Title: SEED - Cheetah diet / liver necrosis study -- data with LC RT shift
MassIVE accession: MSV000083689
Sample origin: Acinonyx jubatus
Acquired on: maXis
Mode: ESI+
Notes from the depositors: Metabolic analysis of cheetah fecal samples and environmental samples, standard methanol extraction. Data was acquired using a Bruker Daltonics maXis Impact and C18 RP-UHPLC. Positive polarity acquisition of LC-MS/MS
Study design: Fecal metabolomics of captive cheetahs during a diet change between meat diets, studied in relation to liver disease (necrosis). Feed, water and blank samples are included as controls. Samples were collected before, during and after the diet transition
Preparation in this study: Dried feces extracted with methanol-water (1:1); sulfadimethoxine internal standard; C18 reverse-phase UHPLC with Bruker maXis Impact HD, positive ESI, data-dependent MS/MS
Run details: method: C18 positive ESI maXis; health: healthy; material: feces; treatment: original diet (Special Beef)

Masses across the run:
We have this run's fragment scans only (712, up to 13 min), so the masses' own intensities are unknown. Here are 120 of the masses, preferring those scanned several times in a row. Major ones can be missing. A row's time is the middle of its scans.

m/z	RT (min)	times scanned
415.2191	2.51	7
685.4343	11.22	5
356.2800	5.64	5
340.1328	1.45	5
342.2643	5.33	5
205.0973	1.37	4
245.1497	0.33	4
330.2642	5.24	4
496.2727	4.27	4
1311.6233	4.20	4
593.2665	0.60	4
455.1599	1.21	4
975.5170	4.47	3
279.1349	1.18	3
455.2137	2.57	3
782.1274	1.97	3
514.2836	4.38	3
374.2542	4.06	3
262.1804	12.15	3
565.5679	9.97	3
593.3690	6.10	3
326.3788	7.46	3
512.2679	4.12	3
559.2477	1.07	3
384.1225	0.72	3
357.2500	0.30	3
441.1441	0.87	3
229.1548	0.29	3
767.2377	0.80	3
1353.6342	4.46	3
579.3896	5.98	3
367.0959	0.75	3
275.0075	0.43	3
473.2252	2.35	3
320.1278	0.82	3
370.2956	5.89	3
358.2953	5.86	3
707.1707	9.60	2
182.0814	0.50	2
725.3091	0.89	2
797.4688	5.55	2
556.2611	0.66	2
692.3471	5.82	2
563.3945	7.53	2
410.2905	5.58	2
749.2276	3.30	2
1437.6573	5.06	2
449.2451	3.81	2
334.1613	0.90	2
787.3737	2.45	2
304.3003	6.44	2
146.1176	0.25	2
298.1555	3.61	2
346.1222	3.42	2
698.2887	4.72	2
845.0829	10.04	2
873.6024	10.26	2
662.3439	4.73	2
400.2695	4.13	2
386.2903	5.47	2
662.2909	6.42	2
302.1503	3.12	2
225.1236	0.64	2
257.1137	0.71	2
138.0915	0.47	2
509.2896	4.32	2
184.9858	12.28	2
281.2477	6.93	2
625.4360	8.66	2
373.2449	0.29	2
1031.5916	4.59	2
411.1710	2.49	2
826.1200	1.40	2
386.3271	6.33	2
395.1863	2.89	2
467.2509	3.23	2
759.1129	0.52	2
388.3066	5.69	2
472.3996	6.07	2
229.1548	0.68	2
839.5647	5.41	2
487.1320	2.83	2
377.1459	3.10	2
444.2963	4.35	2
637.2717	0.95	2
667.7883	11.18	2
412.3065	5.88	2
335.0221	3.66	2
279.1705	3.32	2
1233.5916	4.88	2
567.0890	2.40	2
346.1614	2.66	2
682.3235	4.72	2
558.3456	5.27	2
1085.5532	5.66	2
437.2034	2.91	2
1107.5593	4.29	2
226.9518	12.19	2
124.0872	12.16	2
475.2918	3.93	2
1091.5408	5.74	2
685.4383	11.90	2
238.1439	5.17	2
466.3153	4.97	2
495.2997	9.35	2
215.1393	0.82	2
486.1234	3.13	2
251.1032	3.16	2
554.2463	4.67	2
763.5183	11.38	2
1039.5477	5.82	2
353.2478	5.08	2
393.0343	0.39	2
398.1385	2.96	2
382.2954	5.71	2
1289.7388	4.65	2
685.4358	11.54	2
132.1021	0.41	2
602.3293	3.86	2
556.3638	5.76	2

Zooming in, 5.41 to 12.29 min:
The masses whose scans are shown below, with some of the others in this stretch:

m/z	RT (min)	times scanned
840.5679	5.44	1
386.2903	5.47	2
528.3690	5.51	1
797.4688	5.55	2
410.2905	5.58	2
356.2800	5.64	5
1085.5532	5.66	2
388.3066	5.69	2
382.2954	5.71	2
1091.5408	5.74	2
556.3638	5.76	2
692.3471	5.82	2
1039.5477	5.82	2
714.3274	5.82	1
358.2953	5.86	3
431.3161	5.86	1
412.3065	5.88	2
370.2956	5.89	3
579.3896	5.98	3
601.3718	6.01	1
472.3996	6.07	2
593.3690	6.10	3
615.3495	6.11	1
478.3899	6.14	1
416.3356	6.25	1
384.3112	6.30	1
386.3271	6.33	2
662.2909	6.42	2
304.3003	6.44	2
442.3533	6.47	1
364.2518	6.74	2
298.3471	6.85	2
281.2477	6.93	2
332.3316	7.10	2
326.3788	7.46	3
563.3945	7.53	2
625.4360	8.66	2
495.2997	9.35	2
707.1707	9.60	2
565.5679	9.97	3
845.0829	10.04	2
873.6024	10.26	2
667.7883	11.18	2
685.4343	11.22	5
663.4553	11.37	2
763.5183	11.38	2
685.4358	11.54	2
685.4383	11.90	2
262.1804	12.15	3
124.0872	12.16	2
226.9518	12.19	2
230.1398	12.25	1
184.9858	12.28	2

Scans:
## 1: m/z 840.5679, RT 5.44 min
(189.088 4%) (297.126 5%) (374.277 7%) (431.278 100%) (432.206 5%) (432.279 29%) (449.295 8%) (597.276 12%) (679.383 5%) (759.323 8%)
Composition C48H80NaO10+; not identified further. The selected precursor is its M+1 isotope peak.

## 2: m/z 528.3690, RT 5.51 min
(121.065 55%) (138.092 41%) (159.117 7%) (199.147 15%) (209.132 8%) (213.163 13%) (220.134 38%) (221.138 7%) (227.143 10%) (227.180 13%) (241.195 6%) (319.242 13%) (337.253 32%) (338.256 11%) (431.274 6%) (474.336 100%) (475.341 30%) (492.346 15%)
Ion C32H50NO5+, likely [M+H]+ of C32H49NO5; structure open. Class: Steroids and steroid derivatives.
Peak assignments: 474.336: C32H44NO2+ (loss of 3 H2O) | 337.253: C24H33O+ | 319.242: C24H31+ | 241.195: C18H25+ | 227.180: C17H23+ | 227.143: C16H19O+ | 220.134: C13H18NO2+ | 209.132: C16H17+ | 159.117: C12H15+ | 138.092: C8H12NO+ | 121.065: C8H9O+
Chance of each structure for C32H49NO5 [M+H]+: COc1ccc(CNC(=O)CCC(C)C2CCC3C4C(O)CC5CC(O)CCC5(C)C4CC(O)C23C)cc1 (0.06) | Cholyl Tyramine, CC(CCC(=O)NCCc1ccc(O)cc1)C1CCC2C3C(O)CC4CC(O)CCC4(C)C3CC(O)C12C (in silico) (0.05) | COc1ccccc1CNC(=O)CCC(C)C1CCC2C3C(O)CC4CC(O)CCC4(C)C3CC(O)C12C (0.05) | other (0.84)

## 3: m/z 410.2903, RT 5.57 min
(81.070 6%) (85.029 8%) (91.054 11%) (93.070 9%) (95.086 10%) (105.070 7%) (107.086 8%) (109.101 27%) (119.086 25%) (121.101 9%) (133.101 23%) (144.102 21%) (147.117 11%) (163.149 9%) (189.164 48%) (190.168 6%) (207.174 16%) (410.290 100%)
Composition C23H40NO5+; not identified further.
Peak assignments: 410.290: C23H40NO5+ (precursor) | 207.174: C14H23O+ | 189.164: C14H21+ | 163.149: C12H19+ | 147.117: C11H15+ | 144.102: C7H14NO2+ | 133.101: C10H13+ | 121.101: C9H13+ | 119.086: C9H11+ | 109.101: C8H13+ | 107.086: C8H11+ | 105.070: C8H9+ | 95.086: C7H11+ | 93.070: C7H9+ | 91.054: C7H7+ | 85.029: C4H5O2+ | 81.070: C6H9+

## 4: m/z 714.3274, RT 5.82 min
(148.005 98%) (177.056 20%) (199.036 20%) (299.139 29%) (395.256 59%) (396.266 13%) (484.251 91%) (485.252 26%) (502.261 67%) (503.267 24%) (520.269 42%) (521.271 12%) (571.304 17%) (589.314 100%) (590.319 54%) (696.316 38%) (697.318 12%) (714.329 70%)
Ion formula probably C36H53NNaO10S+. Class: Steroids and steroid derivatives.
Peak assignments: 714.329: C36H53NNaO10S+ (precursor) | 589.314: C34H46NaO7+ | 502.261: C26H41NNaO5S+ | 396.266: C27H35NNa+ | 395.256: C24H36NaO3+ | 148.005: C2H7NNaO3S+

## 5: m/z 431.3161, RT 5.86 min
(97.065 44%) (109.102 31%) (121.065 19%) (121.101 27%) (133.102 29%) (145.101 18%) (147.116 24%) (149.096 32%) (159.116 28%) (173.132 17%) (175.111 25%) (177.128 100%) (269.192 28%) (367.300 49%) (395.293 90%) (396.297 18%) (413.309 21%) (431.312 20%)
CC(CCCC(C)C1CCC2C3C(O)CC4=CC(=O)CCC4(C)C3CCC12C)C(=O)O; C27H42O4, [M+H]+. No standard was run. Class: Steroids and steroid derivatives.
Peak assignments: 431.312: C27H43O4+ (precursor) | 367.300: C26H39O+ (loss of CH2O2 + H2O) | 177.128: C12H17O+ | 173.132: C13H17+ | 159.116: C12H15+ | 149.096: C10H13O+ | 147.116: C11H15+ | 145.101: C11H13+ | 133.102: C10H13+ | 121.101: C9H13+ | 121.065: C8H9O+ | 109.102: C8H13+ | 97.065: C6H9O+
Chance of each structure for C27H42O4 [M+H]+: CC(CCCC(C)C1CCC2C3C(O)CC4=CC(=O)CCC4(C)C3CCC12C)C(=O)O (0.91) | other (0.09)

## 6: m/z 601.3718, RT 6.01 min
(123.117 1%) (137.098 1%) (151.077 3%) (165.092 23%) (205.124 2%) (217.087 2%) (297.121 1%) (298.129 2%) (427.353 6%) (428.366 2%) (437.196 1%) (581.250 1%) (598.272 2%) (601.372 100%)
Ion C33H54NaO8+, likely [M+Na]+ of C33H54O8; structure open. Class: Steroids and steroid derivatives. This ion alone may not settle the call.
Peak assignments: 601.372: C33H54NaO8+ (precursor) | 217.087: C13H13O3+ | 165.092: C10H13O2+ | 123.117: C9H15+

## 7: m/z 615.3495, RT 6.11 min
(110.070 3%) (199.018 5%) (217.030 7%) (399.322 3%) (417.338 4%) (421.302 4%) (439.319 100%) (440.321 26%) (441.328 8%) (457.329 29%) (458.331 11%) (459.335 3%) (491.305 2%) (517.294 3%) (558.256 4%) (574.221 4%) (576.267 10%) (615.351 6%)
Ion C33H52NaO9+, likely [M+Na]+ of C33H52O9; structure open. Class: Steroids and steroid derivatives.
Peak assignments: 615.351: C33H52NaO9+ (precursor) | 457.329: C27H46NaO4+ | 439.319: C27H44NaO3+
Chance of each structure for C33H52O9 [M+Na]+: C=C1CCC(O)CC1=CC=C1CCCC2(C)C1CCC2C(C)CCC(OC1OC(C(=O)O)C(O)C(O)C1O)C(C)(C)O (0.18) | other (0.82)

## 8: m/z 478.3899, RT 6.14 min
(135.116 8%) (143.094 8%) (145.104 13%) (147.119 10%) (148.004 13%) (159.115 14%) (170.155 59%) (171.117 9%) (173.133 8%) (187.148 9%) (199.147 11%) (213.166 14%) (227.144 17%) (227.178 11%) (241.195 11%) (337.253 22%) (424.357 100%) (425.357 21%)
Composition C29H52NO4+; not identified further. Class: Steroids and steroid derivatives.
Peak assignments: 424.357: C29H46NO+ (loss of 3 H2O) | 241.195: C18H25+ | 187.148: C14H19+ | 173.133: C13H17+ | 171.117: C13H15+ | 170.155: C10H20NO+

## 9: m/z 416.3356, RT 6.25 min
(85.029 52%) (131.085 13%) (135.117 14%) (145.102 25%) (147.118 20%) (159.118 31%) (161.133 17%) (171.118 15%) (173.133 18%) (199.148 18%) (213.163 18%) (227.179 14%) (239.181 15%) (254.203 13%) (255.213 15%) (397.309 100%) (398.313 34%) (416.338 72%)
Level 3: CAR 16:0;O | C23H45NO5 | [M+H]+.
Peak assignments: 416.338: C23H46NO5+ (precursor) | 227.179: C17H23+ | 199.148: C15H19+ | 173.133: C13H17+ | 171.118: C13H15+ | 161.133: C12H17+ | 159.118: C12H15+ | 147.118: C11H15+ | 145.102: C11H13+ | 135.117: C10H15+ | 131.085: C10H11+ | 85.029: C4H5O2+

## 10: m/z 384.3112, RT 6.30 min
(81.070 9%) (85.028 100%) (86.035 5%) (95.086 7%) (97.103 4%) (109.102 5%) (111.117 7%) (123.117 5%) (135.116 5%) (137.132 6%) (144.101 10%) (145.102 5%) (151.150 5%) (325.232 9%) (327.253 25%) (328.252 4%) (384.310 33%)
[M]+ of CAR 15:1, C22H42NO4.
Peak assignments: 384.310: C22H42NO4+ (precursor) | 327.253: C19H35O4+ (loss of C3H7N) | 137.132: C10H17+ | 123.117: C9H15+ | 111.117: C8H15+ | 109.102: C8H13+ | 95.086: C7H11+ | 85.028: C4H5O2+ | 81.070: C6H9+

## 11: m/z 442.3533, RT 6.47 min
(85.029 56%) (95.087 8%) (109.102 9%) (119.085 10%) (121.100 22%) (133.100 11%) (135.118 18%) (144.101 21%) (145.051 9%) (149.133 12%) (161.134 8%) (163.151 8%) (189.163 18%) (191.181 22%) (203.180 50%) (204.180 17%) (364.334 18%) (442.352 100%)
[M+H]+ of CAR 18:1;O, C25H47NO5 (rule-based lipid annotation).
Peak assignments: 442.352: C25H48NO5+ (precursor) | 203.180: C15H23+ | 191.181: C14H23+ | 149.133: C11H17+ | 145.051: C6H9O4+ | 121.100: C9H13+ | 119.085: C9H11+ | 85.029: C4H5O2+

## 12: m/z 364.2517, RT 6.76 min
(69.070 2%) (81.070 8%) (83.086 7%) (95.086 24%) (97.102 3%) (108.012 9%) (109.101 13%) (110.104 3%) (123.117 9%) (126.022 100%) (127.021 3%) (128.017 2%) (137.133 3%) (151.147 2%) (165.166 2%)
[M+H]+ of Tau-C16:0 (C18H37NO4S); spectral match. O=S(=O)(O)CCNC(=O)CCCCCCCCCCCCCCC The spectrum does not place double bonds or branches. Class: Fatty Acyls.
Peak assignments: 128.017: C5H6NOS+ | 127.021: C6H7OS+ | 126.022: C2H8NO3S+ | 123.117: C9H15+ | 109.101: C8H13+ | 108.012: C2H6NO2S+ | 97.102: C7H13+ | 95.086: C7H11+ | 83.086: C6H11+ | 81.070: C6H9+

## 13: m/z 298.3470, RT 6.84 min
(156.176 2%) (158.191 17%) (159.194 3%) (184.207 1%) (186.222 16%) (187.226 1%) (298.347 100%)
Composition C20H44N+; not identified further. Class: Organonitrogen compounds.
Peak assignments: 298.347: C20H44N+ (precursor) | 186.222: C12H28N+ | 184.207: C12H26N+ | 158.191: C10H24N+

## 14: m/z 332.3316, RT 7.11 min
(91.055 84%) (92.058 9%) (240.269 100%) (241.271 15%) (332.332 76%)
Benzyl-dimethyl-tetradecylammonium, CCCCCCCCCCCCCC[N+](C)(C)Cc1ccccc1 or a close isomer (C23H42N, [M]+). Class: Benzene and substituted derivatives.
Peak assignments: 332.332: C23H42N+ (precursor) | 240.269: C16H34N+ (loss of C7H8) | 91.055: C7H7+

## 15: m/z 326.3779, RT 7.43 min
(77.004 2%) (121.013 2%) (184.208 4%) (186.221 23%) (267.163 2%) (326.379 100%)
Composition C22H48N+; not identified further. Class: Organonitrogen compounds.
Peak assignments: 326.379: C22H48N+ (precursor) | 186.221: C12H28N+

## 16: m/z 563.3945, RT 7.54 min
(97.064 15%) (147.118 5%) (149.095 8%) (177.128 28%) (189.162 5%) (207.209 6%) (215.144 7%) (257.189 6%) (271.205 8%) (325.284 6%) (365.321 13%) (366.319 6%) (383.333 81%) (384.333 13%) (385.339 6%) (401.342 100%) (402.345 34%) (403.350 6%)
Ion C33H55O7+, likely [M+H]+ of C33H54O7; structure open. Class: Steroids and steroid derivatives.
Peak assignments: 401.342: C27H45O2+ | 365.321: C27H41+ | 215.144: C15H19O+ | 177.128: C12H17O+ | 97.064: C6H9O+

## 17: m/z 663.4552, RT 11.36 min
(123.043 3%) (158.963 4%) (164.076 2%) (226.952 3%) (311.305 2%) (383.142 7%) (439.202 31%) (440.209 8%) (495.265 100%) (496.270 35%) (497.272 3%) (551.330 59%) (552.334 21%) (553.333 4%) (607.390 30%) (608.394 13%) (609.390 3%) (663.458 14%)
Level 2: Tris(2,4-di-tert-butylphenyl)phosphate | C42H63O4P | [M+H]+ | c1c(C(C)(C)C)ccc(OP(=O)(Oc2ccc(C(C)(C)C)cc2C(C)(C)C)Oc2ccc(C(C)(C)C)cc2C(C)(C)C)c1C(C)(C)C. Belongs to Organic acids and derivatives / Organic phosphoric acids and derivatives.
Peak assignments: 663.458: C42H64O4P+ (precursor) | 607.390: C38H56O4P+ (loss of C4H8) | 551.330: C34H48O4P+ | 439.202: C26H32O4P+ | 383.142: C22H24O4P+

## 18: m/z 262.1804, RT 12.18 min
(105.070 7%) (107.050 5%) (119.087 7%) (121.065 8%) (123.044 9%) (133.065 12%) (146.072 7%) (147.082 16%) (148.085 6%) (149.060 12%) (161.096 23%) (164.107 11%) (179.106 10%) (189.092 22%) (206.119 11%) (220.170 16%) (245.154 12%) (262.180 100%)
Composition C16H24NO2+; not identified further.
Peak assignments: 262.180: C16H24NO2+ (precursor) | 245.154: C16H21O2+ (loss of NH3) | 220.170: C14H22NO+ (loss of C2H2O) | 206.119: C12H16NO2+ (loss of C4H8) | 189.092: C12H13O2+ (loss of C4H11N) | 179.106: C11H15O2+ (loss of C5H9N) | 164.107: C10H14NO+ (loss of C6H10O) | 161.096: C11H13O+ | 149.060: C9H9O2+ | 146.072: C10H10O+• | 133.065: C9H9O+ | 123.044: C7H7O2+ | 121.065: C8H9O+ | 105.070: C8H9+

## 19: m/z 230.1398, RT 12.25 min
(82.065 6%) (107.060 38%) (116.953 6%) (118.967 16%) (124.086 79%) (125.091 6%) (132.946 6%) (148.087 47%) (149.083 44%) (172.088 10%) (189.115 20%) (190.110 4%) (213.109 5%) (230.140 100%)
Composition C12H16N5+; not identified further. Class: Diazines.
Peak assignments: 230.140: C12H16N5+ (precursor) | 172.088: C10H10N3+ (loss of C2H6N2) | 149.083: C7H9N4+ (loss of C5H7N) | 148.087: C8H10N3+ (loss of C4H6N2) | 124.086: C6H10N3+ | 107.060: C6H7N2+ | 82.065: C5H8N+

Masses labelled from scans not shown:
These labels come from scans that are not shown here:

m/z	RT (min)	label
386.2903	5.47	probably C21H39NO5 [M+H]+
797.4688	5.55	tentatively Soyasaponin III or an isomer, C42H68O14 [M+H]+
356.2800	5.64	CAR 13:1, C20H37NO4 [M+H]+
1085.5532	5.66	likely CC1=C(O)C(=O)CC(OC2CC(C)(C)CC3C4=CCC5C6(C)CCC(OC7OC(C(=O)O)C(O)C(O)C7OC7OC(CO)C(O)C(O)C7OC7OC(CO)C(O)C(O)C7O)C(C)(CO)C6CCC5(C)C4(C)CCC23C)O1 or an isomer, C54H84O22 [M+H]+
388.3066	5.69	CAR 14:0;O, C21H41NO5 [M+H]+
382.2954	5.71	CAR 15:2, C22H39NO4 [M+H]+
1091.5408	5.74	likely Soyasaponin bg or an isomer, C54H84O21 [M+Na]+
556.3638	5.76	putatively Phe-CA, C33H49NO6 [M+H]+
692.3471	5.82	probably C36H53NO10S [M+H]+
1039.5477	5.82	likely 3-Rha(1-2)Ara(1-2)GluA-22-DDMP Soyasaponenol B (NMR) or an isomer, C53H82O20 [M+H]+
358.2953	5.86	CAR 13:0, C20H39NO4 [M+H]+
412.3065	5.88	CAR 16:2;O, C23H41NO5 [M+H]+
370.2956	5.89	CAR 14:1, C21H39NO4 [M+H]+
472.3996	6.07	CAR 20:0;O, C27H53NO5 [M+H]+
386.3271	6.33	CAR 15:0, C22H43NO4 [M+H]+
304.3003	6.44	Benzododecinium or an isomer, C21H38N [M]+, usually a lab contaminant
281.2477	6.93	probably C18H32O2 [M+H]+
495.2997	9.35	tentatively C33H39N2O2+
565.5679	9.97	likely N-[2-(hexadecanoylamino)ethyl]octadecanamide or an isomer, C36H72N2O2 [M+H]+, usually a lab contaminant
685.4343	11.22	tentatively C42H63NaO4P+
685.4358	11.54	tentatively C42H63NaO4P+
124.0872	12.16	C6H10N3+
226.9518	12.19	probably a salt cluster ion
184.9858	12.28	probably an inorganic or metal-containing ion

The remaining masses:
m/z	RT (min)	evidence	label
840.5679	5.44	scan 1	perhaps an isotope peak of C48H80NaO10+
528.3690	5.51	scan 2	probably C32H49NO5 [M+H]+
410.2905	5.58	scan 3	C23H40NO5+
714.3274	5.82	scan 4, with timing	probably [M+Na]+ of the molecule that gives 692.3471 (C36H53NO10S)
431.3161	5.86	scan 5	CC(CCCC(C)C1CCC2C3C(O)CC4=CC(=O)CCC4(C)C3CCC12C)C(=O)O, C27H42O4 [M+H]+
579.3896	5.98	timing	probably [M+H]+ of the molecule that gives 601.3718 (C33H54O8)
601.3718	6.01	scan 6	probably C33H54O8 [M+Na]+
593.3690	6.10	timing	probably [M+H]+ of the molecule that gives 615.3495 (C33H52O9)
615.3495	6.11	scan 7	probably C33H52O9 [M+Na]+
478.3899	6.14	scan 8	C29H52NO4+
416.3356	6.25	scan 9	CAR 16:0;O, C23H45NO5 [M+H]+
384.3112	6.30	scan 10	CAR 15:1, C22H42NO4 [M]+
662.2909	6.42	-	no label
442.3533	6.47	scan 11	CAR 18:1;O, C25H47NO5 [M+H]+
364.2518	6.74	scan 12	putatively Tau-C16:0 or an isomer, C18H37NO4S [M+H]+
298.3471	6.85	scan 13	C20H44N+
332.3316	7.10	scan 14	Benzyl-dimethyl-tetradecylammonium or an isomer, C23H42N [M]+, usually a lab contaminant
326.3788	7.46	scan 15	C22H48N+
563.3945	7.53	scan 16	probably C33H54O7 [M+H]+
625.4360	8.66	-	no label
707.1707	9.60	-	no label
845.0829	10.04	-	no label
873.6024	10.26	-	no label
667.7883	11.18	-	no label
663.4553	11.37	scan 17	putatively Tris(2,4-di-tert-butylphenyl)phosphate, C42H63O4P [M+H]+, usually a lab contaminant
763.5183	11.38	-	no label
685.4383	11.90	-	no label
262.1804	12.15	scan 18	C16H24NO2+
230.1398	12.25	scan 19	C12H16N5+

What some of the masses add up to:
- At 5.82 min, 2 masses probably come from one molecule, C36H53NO10S: 692.3471 [M+H]+ and 714.3274 [M+Na]+.
- At 6.01 min, 2 masses probably come from one molecule, C33H54O8: 601.3718 [M+Na]+ and 579.3896 [M+H]+.
- At 6.11 min, 2 masses probably come from one molecule, C33H52O9: 615.3495 [M+Na]+ and 593.3690 [M+H]+.